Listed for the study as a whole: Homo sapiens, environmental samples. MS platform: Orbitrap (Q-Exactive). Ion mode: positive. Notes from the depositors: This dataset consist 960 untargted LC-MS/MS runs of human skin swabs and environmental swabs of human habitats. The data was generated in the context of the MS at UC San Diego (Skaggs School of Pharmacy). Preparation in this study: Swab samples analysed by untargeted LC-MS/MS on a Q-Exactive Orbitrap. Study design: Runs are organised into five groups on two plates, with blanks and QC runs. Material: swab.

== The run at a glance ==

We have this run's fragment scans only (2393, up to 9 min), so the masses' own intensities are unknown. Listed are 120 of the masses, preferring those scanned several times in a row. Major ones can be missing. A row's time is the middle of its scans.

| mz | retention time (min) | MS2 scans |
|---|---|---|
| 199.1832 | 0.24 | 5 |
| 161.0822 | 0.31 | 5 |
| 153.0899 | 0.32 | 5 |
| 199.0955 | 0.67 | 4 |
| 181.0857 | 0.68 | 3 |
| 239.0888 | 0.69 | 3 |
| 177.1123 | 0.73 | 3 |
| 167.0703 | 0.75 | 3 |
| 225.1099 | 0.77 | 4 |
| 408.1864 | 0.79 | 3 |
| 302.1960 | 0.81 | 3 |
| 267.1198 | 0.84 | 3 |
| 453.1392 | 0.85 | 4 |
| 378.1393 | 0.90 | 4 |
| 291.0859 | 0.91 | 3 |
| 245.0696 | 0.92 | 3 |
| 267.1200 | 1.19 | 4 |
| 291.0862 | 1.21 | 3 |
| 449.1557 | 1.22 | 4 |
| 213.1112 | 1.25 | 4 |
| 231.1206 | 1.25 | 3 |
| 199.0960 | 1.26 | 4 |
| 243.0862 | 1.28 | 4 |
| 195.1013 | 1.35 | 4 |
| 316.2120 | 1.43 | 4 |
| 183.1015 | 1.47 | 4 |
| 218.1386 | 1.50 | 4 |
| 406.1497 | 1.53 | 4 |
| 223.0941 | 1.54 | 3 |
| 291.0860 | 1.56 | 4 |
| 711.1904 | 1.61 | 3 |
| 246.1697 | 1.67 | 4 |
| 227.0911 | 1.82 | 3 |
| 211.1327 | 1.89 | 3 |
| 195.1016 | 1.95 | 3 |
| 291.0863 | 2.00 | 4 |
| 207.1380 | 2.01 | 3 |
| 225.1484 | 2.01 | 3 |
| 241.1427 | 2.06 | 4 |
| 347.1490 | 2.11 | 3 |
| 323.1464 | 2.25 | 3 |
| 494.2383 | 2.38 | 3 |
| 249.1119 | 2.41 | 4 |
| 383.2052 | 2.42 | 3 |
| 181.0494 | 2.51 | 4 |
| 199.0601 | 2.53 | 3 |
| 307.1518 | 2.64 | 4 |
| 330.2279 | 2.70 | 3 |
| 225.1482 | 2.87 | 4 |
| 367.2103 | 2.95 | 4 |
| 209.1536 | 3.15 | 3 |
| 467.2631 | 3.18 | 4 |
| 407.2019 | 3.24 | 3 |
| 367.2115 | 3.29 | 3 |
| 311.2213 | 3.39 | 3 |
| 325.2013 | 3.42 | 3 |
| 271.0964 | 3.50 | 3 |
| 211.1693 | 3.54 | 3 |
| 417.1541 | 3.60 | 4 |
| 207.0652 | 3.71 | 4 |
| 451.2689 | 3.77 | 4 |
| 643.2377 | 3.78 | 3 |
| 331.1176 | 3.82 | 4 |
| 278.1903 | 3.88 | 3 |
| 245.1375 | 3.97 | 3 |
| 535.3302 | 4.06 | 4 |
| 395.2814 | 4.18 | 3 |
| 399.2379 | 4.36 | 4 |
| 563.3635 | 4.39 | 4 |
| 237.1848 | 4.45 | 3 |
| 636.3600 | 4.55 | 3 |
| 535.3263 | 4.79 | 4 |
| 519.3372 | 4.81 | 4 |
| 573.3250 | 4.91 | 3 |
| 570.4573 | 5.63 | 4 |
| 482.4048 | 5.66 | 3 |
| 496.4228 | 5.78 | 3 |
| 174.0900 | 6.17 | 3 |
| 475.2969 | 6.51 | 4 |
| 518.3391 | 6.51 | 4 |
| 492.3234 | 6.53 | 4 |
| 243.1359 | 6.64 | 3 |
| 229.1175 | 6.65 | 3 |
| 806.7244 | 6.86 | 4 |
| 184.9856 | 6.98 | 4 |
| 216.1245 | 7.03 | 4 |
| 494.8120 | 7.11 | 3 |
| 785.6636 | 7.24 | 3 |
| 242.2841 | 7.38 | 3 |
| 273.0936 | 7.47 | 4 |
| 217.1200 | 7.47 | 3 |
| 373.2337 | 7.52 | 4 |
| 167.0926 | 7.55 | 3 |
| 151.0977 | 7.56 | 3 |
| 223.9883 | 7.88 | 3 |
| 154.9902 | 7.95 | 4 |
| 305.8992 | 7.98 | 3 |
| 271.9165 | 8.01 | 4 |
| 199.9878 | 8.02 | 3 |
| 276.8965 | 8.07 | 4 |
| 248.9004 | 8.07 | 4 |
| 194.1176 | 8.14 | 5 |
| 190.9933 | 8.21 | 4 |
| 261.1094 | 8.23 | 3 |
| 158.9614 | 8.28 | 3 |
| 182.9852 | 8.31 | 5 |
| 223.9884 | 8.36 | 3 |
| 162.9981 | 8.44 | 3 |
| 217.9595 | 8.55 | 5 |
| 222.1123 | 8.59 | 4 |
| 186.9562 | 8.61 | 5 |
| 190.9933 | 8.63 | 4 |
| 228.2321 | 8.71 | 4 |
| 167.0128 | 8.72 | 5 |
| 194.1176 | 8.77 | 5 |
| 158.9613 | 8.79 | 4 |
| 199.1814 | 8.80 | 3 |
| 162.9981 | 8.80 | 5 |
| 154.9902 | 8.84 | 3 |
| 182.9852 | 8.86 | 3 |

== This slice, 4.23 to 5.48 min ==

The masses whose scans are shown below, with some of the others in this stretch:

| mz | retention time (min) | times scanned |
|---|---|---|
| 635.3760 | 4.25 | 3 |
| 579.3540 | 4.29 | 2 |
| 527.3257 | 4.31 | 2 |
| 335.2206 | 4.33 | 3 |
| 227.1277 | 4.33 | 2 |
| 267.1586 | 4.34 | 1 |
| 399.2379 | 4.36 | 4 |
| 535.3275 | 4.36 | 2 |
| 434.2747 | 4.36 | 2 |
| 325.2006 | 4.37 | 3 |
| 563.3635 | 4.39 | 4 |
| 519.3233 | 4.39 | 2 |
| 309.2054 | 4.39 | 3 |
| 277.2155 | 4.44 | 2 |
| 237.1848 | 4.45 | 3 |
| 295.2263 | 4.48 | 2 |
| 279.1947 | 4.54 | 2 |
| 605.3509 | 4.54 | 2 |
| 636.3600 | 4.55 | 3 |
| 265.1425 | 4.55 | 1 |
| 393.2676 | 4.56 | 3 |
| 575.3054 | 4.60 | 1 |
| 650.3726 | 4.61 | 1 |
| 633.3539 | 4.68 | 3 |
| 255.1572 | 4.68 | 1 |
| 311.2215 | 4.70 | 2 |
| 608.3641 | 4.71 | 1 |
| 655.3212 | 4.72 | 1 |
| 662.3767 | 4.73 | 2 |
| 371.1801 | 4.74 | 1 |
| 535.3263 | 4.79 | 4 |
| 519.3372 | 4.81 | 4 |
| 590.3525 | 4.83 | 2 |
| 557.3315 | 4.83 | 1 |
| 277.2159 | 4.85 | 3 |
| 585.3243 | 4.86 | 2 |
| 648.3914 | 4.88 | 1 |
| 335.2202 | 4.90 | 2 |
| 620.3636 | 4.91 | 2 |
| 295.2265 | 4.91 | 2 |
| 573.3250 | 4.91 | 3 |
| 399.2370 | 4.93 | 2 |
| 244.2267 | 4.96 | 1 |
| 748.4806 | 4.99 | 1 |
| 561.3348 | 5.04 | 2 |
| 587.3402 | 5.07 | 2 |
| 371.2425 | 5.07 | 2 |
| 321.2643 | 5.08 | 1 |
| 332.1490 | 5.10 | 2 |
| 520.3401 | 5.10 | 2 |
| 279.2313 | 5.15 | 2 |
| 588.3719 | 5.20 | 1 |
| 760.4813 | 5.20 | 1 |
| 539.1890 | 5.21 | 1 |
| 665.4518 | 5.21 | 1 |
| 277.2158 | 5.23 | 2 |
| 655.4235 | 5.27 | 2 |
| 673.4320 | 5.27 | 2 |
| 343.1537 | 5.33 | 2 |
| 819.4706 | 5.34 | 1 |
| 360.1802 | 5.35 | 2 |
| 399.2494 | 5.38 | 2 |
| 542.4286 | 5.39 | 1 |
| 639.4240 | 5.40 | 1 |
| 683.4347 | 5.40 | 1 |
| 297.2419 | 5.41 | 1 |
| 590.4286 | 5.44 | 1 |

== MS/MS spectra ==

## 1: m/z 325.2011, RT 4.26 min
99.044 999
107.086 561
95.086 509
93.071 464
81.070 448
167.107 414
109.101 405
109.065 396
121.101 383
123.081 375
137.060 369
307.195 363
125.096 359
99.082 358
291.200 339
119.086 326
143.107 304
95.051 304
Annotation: Ion C18H29O5+, likely [M+H]+ of C18H28O5; structure open. Confidence 0.87.
Peak formulas, by exact mass:
  81.070 C6H9+
  95.086 C7H11+
  99.044 C5H7O2+
  107.086 C8H11+
  109.065 C7H9O+
  109.101 C8H13+
  119.086 C9H11+
  137.060 C8H9O2+
  143.107 C8H15O2+
  167.107 C10H15O2+
Ranked candidates for C18H28O5 [M+H]+:
  Hymeglusin, CC(=CC(=O)O)C=C(C)CC(C)CCCCC1OC(=O)C1CO, p=9%
  CC12CC3OCCCC3OC1CC1OC3CCCOC3CC1O2, p=5%
  other, p=86%

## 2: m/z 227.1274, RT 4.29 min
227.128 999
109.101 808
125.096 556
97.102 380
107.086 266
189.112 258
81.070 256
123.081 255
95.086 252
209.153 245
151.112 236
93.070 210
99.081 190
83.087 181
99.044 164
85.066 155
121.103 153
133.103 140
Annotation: Ion formula C12H19O4+; adduct and structure open. Confidence 0.99.
Peak formulas, by exact mass:
  81.070 C6H9+
  93.070 C7H9+
  95.086 C7H11+
  97.102 C7H13+
  99.044 C5H7O2+
  99.081 C6H11O+
  107.086 C8H11+
  109.101 C8H13+
  151.112 C10H15O+ (loss of C2H4O3)
  189.112 C9H17O4+ (loss of C3H2)
  227.128 precursor

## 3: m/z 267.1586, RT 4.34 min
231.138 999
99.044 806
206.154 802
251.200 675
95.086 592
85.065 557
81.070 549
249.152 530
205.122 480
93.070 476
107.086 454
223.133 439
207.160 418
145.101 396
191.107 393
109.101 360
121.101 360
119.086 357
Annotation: Ion formula C15H23O4+; adduct and structure open. Confidence 1.00.
Peak formulas, by exact mass:
  81.070 C6H9+
  85.065 C5H9O+
  93.070 C7H9+
  95.086 C7H11+
  99.044 C5H7O2+
  107.086 C8H11+
  109.101 C8H13+
  119.086 C9H11+
  145.101 C11H13+
  191.107 C12H15O2+ (loss of C3H8O2)
  205.122 C13H17O2+ (loss of C2H6O2)
  223.133 C13H19O3+ (loss of C2H4O)
  231.138 C15H19O2+ (loss of 2 H2O)

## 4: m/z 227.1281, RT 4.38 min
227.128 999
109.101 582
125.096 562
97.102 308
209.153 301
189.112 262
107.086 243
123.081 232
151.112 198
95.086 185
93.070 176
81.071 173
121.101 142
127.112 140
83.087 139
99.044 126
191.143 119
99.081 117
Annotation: Ion formula C12H19O4+; adduct and structure open. Confidence 0.99.
Peak formulas, by exact mass:
  93.070 C7H9+
  95.086 C7H11+
  97.102 C7H13+
  99.044 C5H7O2+
  99.081 C6H11O+
  107.086 C8H11+
  109.101 C8H13+
  127.112 C8H15O+
  151.112 C10H15O+ (loss of C2H4O3)
  189.112 C9H17O4+ (loss of C3H2)
  227.128 precursor

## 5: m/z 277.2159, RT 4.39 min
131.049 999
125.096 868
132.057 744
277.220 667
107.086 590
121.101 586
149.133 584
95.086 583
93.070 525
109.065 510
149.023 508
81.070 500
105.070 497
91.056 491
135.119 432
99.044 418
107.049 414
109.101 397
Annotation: Ion formula C18H29O2+; adduct and structure open. Confidence 1.00.
Peak formulas, by exact mass:
  81.070 C6H9+
  93.070 C7H9+
  95.086 C7H11+
  99.044 C5H7O2+
  105.070 C8H9+
  107.049 C7H7O+
  107.086 C8H11+
  109.065 C7H9O+
  109.101 C8H13+
  131.049 C9H7O+
  132.057 C9H8O+•
  149.133 C11H17+
  277.220 precursor

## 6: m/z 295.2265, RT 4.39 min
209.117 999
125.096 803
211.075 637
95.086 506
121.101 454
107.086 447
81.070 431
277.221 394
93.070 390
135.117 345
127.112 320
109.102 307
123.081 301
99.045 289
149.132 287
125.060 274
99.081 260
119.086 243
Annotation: Ion C18H31O3+, likely [M+H]+ of C18H30O3; structure open. Confidence 0.96.
Peak formulas, by exact mass:
  81.070 C6H9+
  93.070 C7H9+
  95.086 C7H11+
  99.045 C5H7O2+
  99.081 C6H11O+
  107.086 C8H11+
  109.102 C8H13+
  119.086 C9H11+
  125.060 C7H9O2+
  127.112 C8H15O+
  135.117 C10H15+
  149.132 C11H17+
  209.117 C12H17O3+ (loss of C6H14)

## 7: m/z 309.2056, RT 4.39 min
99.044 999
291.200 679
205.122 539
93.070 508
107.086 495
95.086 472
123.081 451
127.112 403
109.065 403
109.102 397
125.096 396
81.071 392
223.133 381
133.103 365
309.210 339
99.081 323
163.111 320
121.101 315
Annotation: Ion formula C18H29O4+; adduct and structure open. Confidence 1.00.
Peak formulas, by exact mass:
  81.071 C6H9+
  93.070 C7H9+
  95.086 C7H11+
  99.044 C5H7O2+
  99.081 C6H11O+
  107.086 C8H11+
  109.065 C7H9O+
  109.102 C8H13+
  127.112 C8H15O+
  163.111 C11H15O+
  205.122 C13H17O2+
  223.133 C13H19O3+ (loss of C5H10O)
  309.210 precursor

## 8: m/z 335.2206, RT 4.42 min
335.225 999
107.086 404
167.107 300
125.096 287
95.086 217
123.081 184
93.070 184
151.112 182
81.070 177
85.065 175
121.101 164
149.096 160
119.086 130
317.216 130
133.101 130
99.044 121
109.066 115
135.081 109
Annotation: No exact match. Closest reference: FA 18:3;O2 ([M+H-H2O]+ 293.2111), shifted by +42.0106 (+C2H2O). That gives C20H31O4+. Treat the relationship as a lead only.
Peak formulas, by exact mass:
  81.070 C6H9+
  85.065 C5H9O+
  93.070 C7H9+
  95.086 C7H11+
  99.044 C5H7O2+
  107.086 C8H11+
  119.086 C9H11+
  151.112 C10H15O+
  167.107 C10H15O2+
  335.225 precursor

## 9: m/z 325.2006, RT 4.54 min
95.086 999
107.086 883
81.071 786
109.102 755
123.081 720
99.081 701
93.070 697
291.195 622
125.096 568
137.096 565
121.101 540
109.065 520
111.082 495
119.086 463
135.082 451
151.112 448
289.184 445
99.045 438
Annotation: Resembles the [M+H-H2O]+ spectrum of FA 18:3;O2 (m/z 293.2111); the precursor differs by +O2. Ion formula C18H29O5+. Reads as two more oxygens. The scaffold is a hypothesis.
Peak formulas, by exact mass:
  81.071 C6H9+
  93.070 C7H9+
  95.086 C7H11+
  107.086 C8H11+
  109.065 C7H9O+
  109.102 C8H13+
  119.086 C9H11+
  137.096 C9H13O+
  151.112 C10H15O+

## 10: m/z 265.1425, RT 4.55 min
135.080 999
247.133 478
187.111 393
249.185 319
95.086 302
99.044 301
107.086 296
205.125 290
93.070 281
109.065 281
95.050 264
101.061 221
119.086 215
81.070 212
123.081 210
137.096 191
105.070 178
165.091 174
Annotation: Ion formula C15H21O4+; adduct and structure open. Confidence 1.00.
Peak formulas, by exact mass:
  81.070 C6H9+
  93.070 C7H9+
  95.050 C6H7O+
  95.086 C7H11+
  99.044 C5H7O2+
  105.070 C8H9+
  107.086 C8H11+
  109.065 C7H9O+
  119.086 C9H11+
  137.096 C9H13O+
  165.091 C10H13O2+
  187.111 C13H15O+ (loss of C2H6O3)
  247.133 C15H19O3+ (loss of H2O)

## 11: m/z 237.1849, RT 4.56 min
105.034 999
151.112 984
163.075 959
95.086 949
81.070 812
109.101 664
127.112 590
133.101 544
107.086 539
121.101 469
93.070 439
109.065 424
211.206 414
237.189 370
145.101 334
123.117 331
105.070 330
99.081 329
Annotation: Ion C15H25O2+, likely [M+H]+ of C15H24O2; structure open. Confidence 0.97.
Peak formulas, by exact mass:
  81.070 C6H9+
  93.070 C7H9+
  95.086 C7H11+
  99.081 C6H11O+
  105.034 C7H5O+
  105.070 C8H9+
  107.086 C8H11+
  109.065 C7H9O+
  109.101 C8H13+
  123.117 C9H15+
  127.112 C8H15O+
  151.112 C10H15O+ (loss of C5H10O)

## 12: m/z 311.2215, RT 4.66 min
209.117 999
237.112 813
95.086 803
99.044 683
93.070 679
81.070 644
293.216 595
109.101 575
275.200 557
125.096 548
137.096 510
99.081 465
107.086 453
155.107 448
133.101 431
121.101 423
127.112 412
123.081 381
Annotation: Ion formula C18H31O4+; adduct and structure open. Confidence 0.99.
Peak formulas, by exact mass:
  81.070 C6H9+
  93.070 C7H9+
  95.086 C7H11+
  99.044 C5H7O2+
  99.081 C6H11O+
  107.086 C8H11+
  109.101 C8H13+
  127.112 C8H15O+
  137.096 C9H13O+
  155.107 C9H15O2+
  209.117 C12H17O3+
  275.200 C18H27O2+ (loss of 2 H2O)

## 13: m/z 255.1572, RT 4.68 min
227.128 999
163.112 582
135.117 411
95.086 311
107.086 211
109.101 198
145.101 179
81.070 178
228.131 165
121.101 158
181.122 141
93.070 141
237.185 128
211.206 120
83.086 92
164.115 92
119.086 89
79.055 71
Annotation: Ion C14H23O4+, likely [M+H]+ of C14H22O4; structure open. Confidence 0.99.
Peak formulas, by exact mass:
  79.055 C6H7+
  81.070 C6H9+
  83.086 C6H11+
  93.070 C7H9+
  95.086 C7H11+
  107.086 C8H11+
  109.101 C8H13+
  119.086 C9H11+
  135.117 C10H15+
  145.101 C11H13+
  163.112 C11H15O+ (loss of C3H8O3)
  181.122 C11H17O2+ (loss of C3H6O2)
  227.128 C12H19O4+ (loss of C2H4)

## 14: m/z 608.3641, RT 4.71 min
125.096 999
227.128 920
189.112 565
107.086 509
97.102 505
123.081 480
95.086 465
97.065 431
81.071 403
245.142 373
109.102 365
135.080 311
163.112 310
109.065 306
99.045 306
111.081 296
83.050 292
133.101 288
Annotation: Ion formula C29H54NO12+; adduct and structure open. Confidence 0.96.
Peak formulas, by exact mass:
  81.071 C6H9+
  83.050 C5H7O+
  95.086 C7H11+
  97.065 C6H9O+
  97.102 C7H13+
  99.045 C5H7O2+
  107.086 C8H11+
  109.065 C7H9O+
  109.102 C8H13+
  111.081 C7H11O+
  163.112 C11H15O+
  189.112 C9H17O4+
  227.128 C12H19O4+
  245.142 C15H19NO2+•

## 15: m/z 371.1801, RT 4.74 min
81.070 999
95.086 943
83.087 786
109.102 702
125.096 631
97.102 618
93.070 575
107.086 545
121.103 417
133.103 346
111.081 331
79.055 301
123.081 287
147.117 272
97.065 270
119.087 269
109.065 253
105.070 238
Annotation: Tentative composition C20H28NaO5+. Confidence 0.59.
Peak formulas, by exact mass:
  79.055 C6H7+
  81.070 C6H9+
  93.070 C7H9+
  95.086 C7H11+
  97.065 C6H9O+
  97.102 C7H13+
  105.070 C8H9+
  107.086 C8H11+
  109.065 C7H9O+
  109.102 C8H13+
  111.081 C7H11O+
  147.117 C11H15+

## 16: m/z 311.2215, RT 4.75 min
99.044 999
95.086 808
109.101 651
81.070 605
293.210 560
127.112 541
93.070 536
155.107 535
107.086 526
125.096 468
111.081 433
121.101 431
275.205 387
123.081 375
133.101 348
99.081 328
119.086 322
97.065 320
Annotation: Ion formula C18H31O4+; adduct and structure open. Confidence 1.00.
Peak formulas, by exact mass:
  81.070 C6H9+
  93.070 C7H9+
  95.086 C7H11+
  97.065 C6H9O+
  99.044 C5H7O2+
  99.081 C6H11O+
  107.086 C8H11+
  109.101 C8H13+
  111.081 C7H11O+
  119.086 C9H11+
  127.112 C8H15O+
  155.107 C9H15O2+
  293.210 C18H29O3+ (loss of H2O)
Ranked candidates for C18H30O4 [M+H]+:
  Sterebin A, CC(=O)C=CC1C(C)(O)C(O)C(O)C2C(C)(C)CCCC21C, p=10%
  other, p=90%

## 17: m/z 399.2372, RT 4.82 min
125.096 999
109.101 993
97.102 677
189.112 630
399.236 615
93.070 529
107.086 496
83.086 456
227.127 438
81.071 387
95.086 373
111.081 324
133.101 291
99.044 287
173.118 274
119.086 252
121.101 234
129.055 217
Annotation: Ion formula C21H35O7+; adduct and structure open. Confidence 0.94.
Peak formulas, by exact mass:
  81.071 C6H9+
  83.086 C6H11+
  93.070 C7H9+
  95.086 C7H11+
  97.102 C7H13+
  99.044 C5H7O2+
  107.086 C8H11+
  109.101 C8H13+
  111.081 C7H11O+
  119.086 C9H11+
  129.055 C6H9O3+
  173.118 C9H17O3+
  189.112 C9H17O4+
  227.127 C12H19O4+
  399.236 precursor

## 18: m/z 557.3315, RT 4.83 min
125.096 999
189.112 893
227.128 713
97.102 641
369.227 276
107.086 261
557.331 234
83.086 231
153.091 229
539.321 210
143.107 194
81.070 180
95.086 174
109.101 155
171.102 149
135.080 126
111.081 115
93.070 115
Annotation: Level 4: C29H49O10+.
Peak formulas, by exact mass:
  81.070 C6H9+
  83.086 C6H11+
  93.070 C7H9+
  95.086 C7H11+
  97.102 C7H13+
  107.086 C8H11+
  109.101 C8H13+
  111.081 C7H11O+
  143.107 C8H15O2+
  171.102 C9H15O3+
  189.112 C9H17O4+
  227.128 C12H19O4+
  369.227 C20H33O6+
  539.321 C29H47O9+ (loss of H2O)
  557.331 precursor

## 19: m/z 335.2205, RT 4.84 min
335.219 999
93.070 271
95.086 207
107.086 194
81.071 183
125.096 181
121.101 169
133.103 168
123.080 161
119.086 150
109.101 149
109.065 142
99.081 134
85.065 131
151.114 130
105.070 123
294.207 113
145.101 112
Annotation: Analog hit: FA 18:3;O2 | [M+H-H2O]+ | delta +42.0106 | +C2H2O. Ion formula C20H31O4+. Treat the relationship as a lead only.
Peak formulas, by exact mass:
  85.065 C5H9O+
  93.070 C7H9+
  95.086 C7H11+
  105.070 C8H9+
  107.086 C8H11+
  109.065 C7H9O+
  109.101 C8H13+
  119.086 C9H11+
  145.101 C11H13+
  335.219 precursor

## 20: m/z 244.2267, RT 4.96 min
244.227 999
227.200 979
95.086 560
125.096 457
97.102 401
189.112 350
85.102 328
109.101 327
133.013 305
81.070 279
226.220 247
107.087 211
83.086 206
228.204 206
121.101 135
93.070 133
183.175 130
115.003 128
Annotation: Ion formula C14H30NO2+; adduct and structure open. Confidence 1.00.
Peak formulas, by exact mass:
  81.070 C6H9+
  83.086 C6H11+
  85.102 C6H13+
  93.070 C7H9+
  95.086 C7H11+
  97.102 C7H13+
  109.101 C8H13+
  183.175 C12H23O+ (loss of C2H7NO)
  227.200 C14H27O2+ (loss of NH3)
  244.227 precursor

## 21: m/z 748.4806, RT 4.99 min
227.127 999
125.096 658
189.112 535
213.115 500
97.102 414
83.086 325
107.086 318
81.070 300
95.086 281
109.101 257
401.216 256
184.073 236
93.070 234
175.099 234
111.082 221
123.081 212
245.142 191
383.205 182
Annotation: Tentative composition C38H70NO13+. A better scan would help confirm this. Confidence 0.66.
Peak formulas, by exact mass:
  81.070 C6H9+
  83.086 C6H11+
  93.070 C7H9+
  95.086 C7H11+
  97.102 C7H13+
  107.086 C8H11+
  109.101 C8H13+
  175.099 C11H13NO+•
  189.112 C9H17O4+
  213.115 C14H15NO+•
  227.127 C12H19O4+
  245.142 C15H19NO2+•
  401.216 C20H33O8+

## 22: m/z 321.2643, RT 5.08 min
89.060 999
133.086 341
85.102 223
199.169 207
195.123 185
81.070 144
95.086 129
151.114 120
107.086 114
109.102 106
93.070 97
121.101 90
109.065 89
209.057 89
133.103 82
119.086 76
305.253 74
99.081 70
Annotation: Ion C17H37O5+, likely [M+H]+ of C17H36O5; structure open. Confidence 0.94. Likely class: Organooxygen compounds.
Peak formulas, by exact mass:
  81.070 C6H9+
  85.102 C6H13+
  93.070 C7H9+
  95.086 C7H11+
  99.081 C6H11O+
  107.086 C8H11+
  109.065 C7H9O+
  109.102 C8H13+
  119.086 C9H11+
  195.123 C8H19O5+
Ranked candidates for C17H36O5 [M+H]+:
  2-[2-[2-(2-nonoxyethoxy)ethoxy]ethoxy]ethanol, CCCCCCCCCOCCOCCOCCOCCO, p=19%
  other, p=81%

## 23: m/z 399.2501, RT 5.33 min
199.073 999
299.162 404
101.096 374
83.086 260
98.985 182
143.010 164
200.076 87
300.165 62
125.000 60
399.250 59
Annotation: Neutral formula C18H39O7P ([M+H]+); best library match Tri(butoxyethyl)phosphate, SMILES CCCCOCCOP(=O)(OCCOCCCC)OCCOCCCC. Class: Organic phosphoric acids and derivatives.
Peak formulas, by exact mass:
  83.086 C6H11+
  98.985 H4O4P+
  101.096 C6H13O+
  125.000 C2H6O4P+
  143.010 C2H8O5P+
  199.073 C6H16O5P+
  299.162 C12H28O6P+
  399.250 precursor

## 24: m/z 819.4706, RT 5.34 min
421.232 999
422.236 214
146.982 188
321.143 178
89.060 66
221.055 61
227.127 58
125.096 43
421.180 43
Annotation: Comes out with scan 23, and the two masses fit one molecule, C18H39O7P, as [M+H]+ there and [2M+Na]+ here. That would make the ion C36H78NaO14P2+.
Peak formulas, by exact mass:
  89.060 C4H9O2+
  221.055 C6H15NaO5P+
  227.127 C12H19O4+
  321.143 C12H27NaO6P+
  421.232 C18H39NaO7P+

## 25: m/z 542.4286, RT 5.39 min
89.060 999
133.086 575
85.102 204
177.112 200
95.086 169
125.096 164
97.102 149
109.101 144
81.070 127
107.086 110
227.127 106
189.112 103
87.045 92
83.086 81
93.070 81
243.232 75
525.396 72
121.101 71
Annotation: Ion C27H60NO9+, likely [M+NH4]+ of C27H56O9; structure open. Confidence 0.95. Likely class: Organooxygen compounds.
Peak formulas, by exact mass:
  81.070 C6H9+
  83.086 C6H11+
  85.102 C6H13+
  87.045 C4H7O2+
  89.060 C4H9O2+
  93.070 C7H9+
  95.086 C7H11+
  97.102 C7H13+
  107.086 C8H11+
  109.101 C8H13+
  177.112 C8H17O4+
  189.112 C9H17O4+
  227.127 C12H19O4+
  243.232 C15H31O2+
Ranked candidates for C27H56O9 [M+NH4]+:
  CCCCCCCCCCCOCCOCCOCCOCCOCCOCCOCCOCCO, p=52%
  other, p=48%

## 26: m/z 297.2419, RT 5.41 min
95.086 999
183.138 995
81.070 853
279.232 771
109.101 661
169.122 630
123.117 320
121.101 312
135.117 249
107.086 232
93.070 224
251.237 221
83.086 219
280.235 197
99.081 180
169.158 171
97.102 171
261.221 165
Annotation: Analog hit: FA 18:2 | [M+H-H2O]+ | delta +34.0055 | +H2O2. That gives C18H33O3+. Treat the relationship as a lead only.
Peak formulas, by exact mass:
  81.070 C6H9+
  83.086 C6H11+
  93.070 C7H9+
  95.086 C7H11+
  97.102 C7H13+
  99.081 C6H11O+
  107.086 C8H11+
  109.101 C8H13+
  123.117 C9H15+
  135.117 C10H15+
  169.122 C10H17O2+
  183.138 C11H19O2+
  279.232 C18H31O2+ (loss of H2O)

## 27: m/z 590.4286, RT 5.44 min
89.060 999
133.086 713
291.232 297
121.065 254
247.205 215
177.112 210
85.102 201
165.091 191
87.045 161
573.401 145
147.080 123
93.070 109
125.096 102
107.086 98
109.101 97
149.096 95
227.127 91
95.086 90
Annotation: Level 3: related to the [M+NH4]+ ion of Nonoxynol-9, CCCCCCCCCc1ccc(OCCOCCOCCOCCOCCOCCOCCOCCOCCO)cc1, with -C2H4O (-44.0262 Da). That gives C31H56O9 ([M+NH4]+). Treat the relationship as a lead only.
Peak formulas, by exact mass:
  85.102 C6H13+
  87.045 C4H7O2+
  93.070 C7H9+
  121.065 C8H9O+
  147.080 C10H11O+
  165.091 C10H13O2+
  247.205 C17H27O+
  291.232 C19H31O2+
  573.401 C31H57O9+ (loss of NH3)

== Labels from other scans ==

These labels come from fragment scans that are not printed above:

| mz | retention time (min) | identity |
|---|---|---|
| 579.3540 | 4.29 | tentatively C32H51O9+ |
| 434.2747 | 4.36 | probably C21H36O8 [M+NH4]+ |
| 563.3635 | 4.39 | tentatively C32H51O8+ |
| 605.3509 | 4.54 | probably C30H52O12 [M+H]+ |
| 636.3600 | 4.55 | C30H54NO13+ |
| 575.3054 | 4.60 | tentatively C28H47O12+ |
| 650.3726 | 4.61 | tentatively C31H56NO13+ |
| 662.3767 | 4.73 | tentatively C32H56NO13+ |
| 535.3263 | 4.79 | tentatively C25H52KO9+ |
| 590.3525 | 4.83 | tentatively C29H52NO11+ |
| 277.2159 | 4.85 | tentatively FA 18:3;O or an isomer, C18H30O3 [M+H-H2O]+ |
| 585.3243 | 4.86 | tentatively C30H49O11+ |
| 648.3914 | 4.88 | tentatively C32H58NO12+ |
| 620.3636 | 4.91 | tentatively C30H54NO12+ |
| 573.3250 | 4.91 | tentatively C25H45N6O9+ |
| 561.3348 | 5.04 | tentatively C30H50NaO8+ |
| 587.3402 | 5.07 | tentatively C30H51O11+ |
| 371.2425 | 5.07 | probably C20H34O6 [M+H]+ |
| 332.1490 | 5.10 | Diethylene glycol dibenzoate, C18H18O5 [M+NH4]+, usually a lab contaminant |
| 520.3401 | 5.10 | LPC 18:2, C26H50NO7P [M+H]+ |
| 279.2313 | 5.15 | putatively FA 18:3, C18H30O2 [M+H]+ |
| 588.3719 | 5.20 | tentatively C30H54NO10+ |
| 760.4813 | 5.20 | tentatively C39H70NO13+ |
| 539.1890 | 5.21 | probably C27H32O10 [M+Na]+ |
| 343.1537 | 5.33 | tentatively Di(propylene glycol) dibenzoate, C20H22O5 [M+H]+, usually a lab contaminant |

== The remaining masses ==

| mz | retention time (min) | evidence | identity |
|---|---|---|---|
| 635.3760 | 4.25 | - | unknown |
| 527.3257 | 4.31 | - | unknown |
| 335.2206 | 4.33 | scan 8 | C20H31O4+ |
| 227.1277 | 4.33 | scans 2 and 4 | C12H19O4+ |
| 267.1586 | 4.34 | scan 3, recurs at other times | C15H23O4+ (perhaps background, or a peak's tail) |
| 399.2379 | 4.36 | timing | probably [M+H-H2O]+ of the molecule that gives 434.2747 (C21H36O8) |
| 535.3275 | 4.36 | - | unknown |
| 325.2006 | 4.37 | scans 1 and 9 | probably C18H28O5 [M+H]+ |
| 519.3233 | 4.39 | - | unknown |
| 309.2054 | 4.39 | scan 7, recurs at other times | C18H29O4+ (perhaps background, or a peak's tail) |
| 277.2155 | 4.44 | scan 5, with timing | probably [M+H-H2O]+ of the molecule that gives 295.2263 (C18H30O3) |
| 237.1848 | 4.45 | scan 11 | probably C15H24O2 [M+H]+ |
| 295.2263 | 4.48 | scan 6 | probably C18H30O3 [M+H]+ |
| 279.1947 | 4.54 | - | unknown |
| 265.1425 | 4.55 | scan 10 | C15H21O4+ |
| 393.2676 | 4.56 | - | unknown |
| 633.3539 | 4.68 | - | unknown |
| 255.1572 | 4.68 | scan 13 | probably C14H22O4 [M+H]+ |
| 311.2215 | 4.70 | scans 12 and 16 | C18H31O4+ |
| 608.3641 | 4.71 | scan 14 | C29H54NO12+ |
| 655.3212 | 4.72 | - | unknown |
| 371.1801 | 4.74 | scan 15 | tentatively C20H28NaO5+ |
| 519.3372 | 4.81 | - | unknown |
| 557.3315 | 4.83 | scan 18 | C29H49O10+ |
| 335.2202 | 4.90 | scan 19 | C20H31O4+ |
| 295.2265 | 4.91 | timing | probably [M+H]+ of the molecule that gives 277.2159 (tentatively FA 18:3;O or an isomer) |
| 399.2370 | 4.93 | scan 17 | C21H35O7+ |
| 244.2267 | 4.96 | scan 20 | C14H30NO2+ |
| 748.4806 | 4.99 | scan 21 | tentatively C38H70NO13+ |
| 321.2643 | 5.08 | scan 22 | probably C17H36O5 [M+H]+ |
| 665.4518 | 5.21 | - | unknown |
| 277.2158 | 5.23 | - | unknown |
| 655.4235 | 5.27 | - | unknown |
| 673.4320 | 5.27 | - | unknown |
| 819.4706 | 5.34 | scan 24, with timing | probably [2M+Na]+ of the molecule that gives 399.2494 (putatively Tri(butoxyethyl)phosphate), usually a lab contaminant |
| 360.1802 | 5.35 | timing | probably [M+NH4]+ of the molecule that gives 343.1537 (tentatively Di(propylene glycol) dibenzoate), usually a lab contaminant |
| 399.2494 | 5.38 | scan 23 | putatively Tri(butoxyethyl)phosphate, C18H39O7P [M+H]+, usually a lab contaminant |
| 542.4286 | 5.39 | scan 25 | probably C27H56O9 [M+NH4]+ |
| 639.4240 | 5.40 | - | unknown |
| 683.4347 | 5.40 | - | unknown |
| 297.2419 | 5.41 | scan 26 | C18H33O3+ |
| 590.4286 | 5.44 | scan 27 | probably C31H56O9 [M+NH4]+ |

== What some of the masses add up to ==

- At 4.36 min, 2 masses probably come from one molecule, C21H36O8: 434.2747 [M+NH4]+ and 399.2379 [M+H-H2O]+.
- At 4.48 min, 2 masses probably come from one molecule, C18H30O3: 295.2263 [M+H]+ and 277.2155 [M+H-H2O]+.
- At 4.85 min, 2 masses probably come from one molecule, tentatively FA 18:3;O or an isomer (C18H30O3): 277.2159 [M+H-H2O]+ and 295.2265 [M+H]+.
- At 5.33 min, 2 masses probably come from one molecule, tentatively Di(propylene glycol) dibenzoate (C20H22O5), usually a lab contaminant: 343.1537 [M+H]+ and 360.1802 [M+NH4]+.
- At 5.38 min, 2 masses probably come from one molecule, putatively Tri(butoxyethyl)phosphate (C18H39O7P), usually a lab contaminant: 399.2494 [M+H]+ and 819.4706 [2M+Na]+.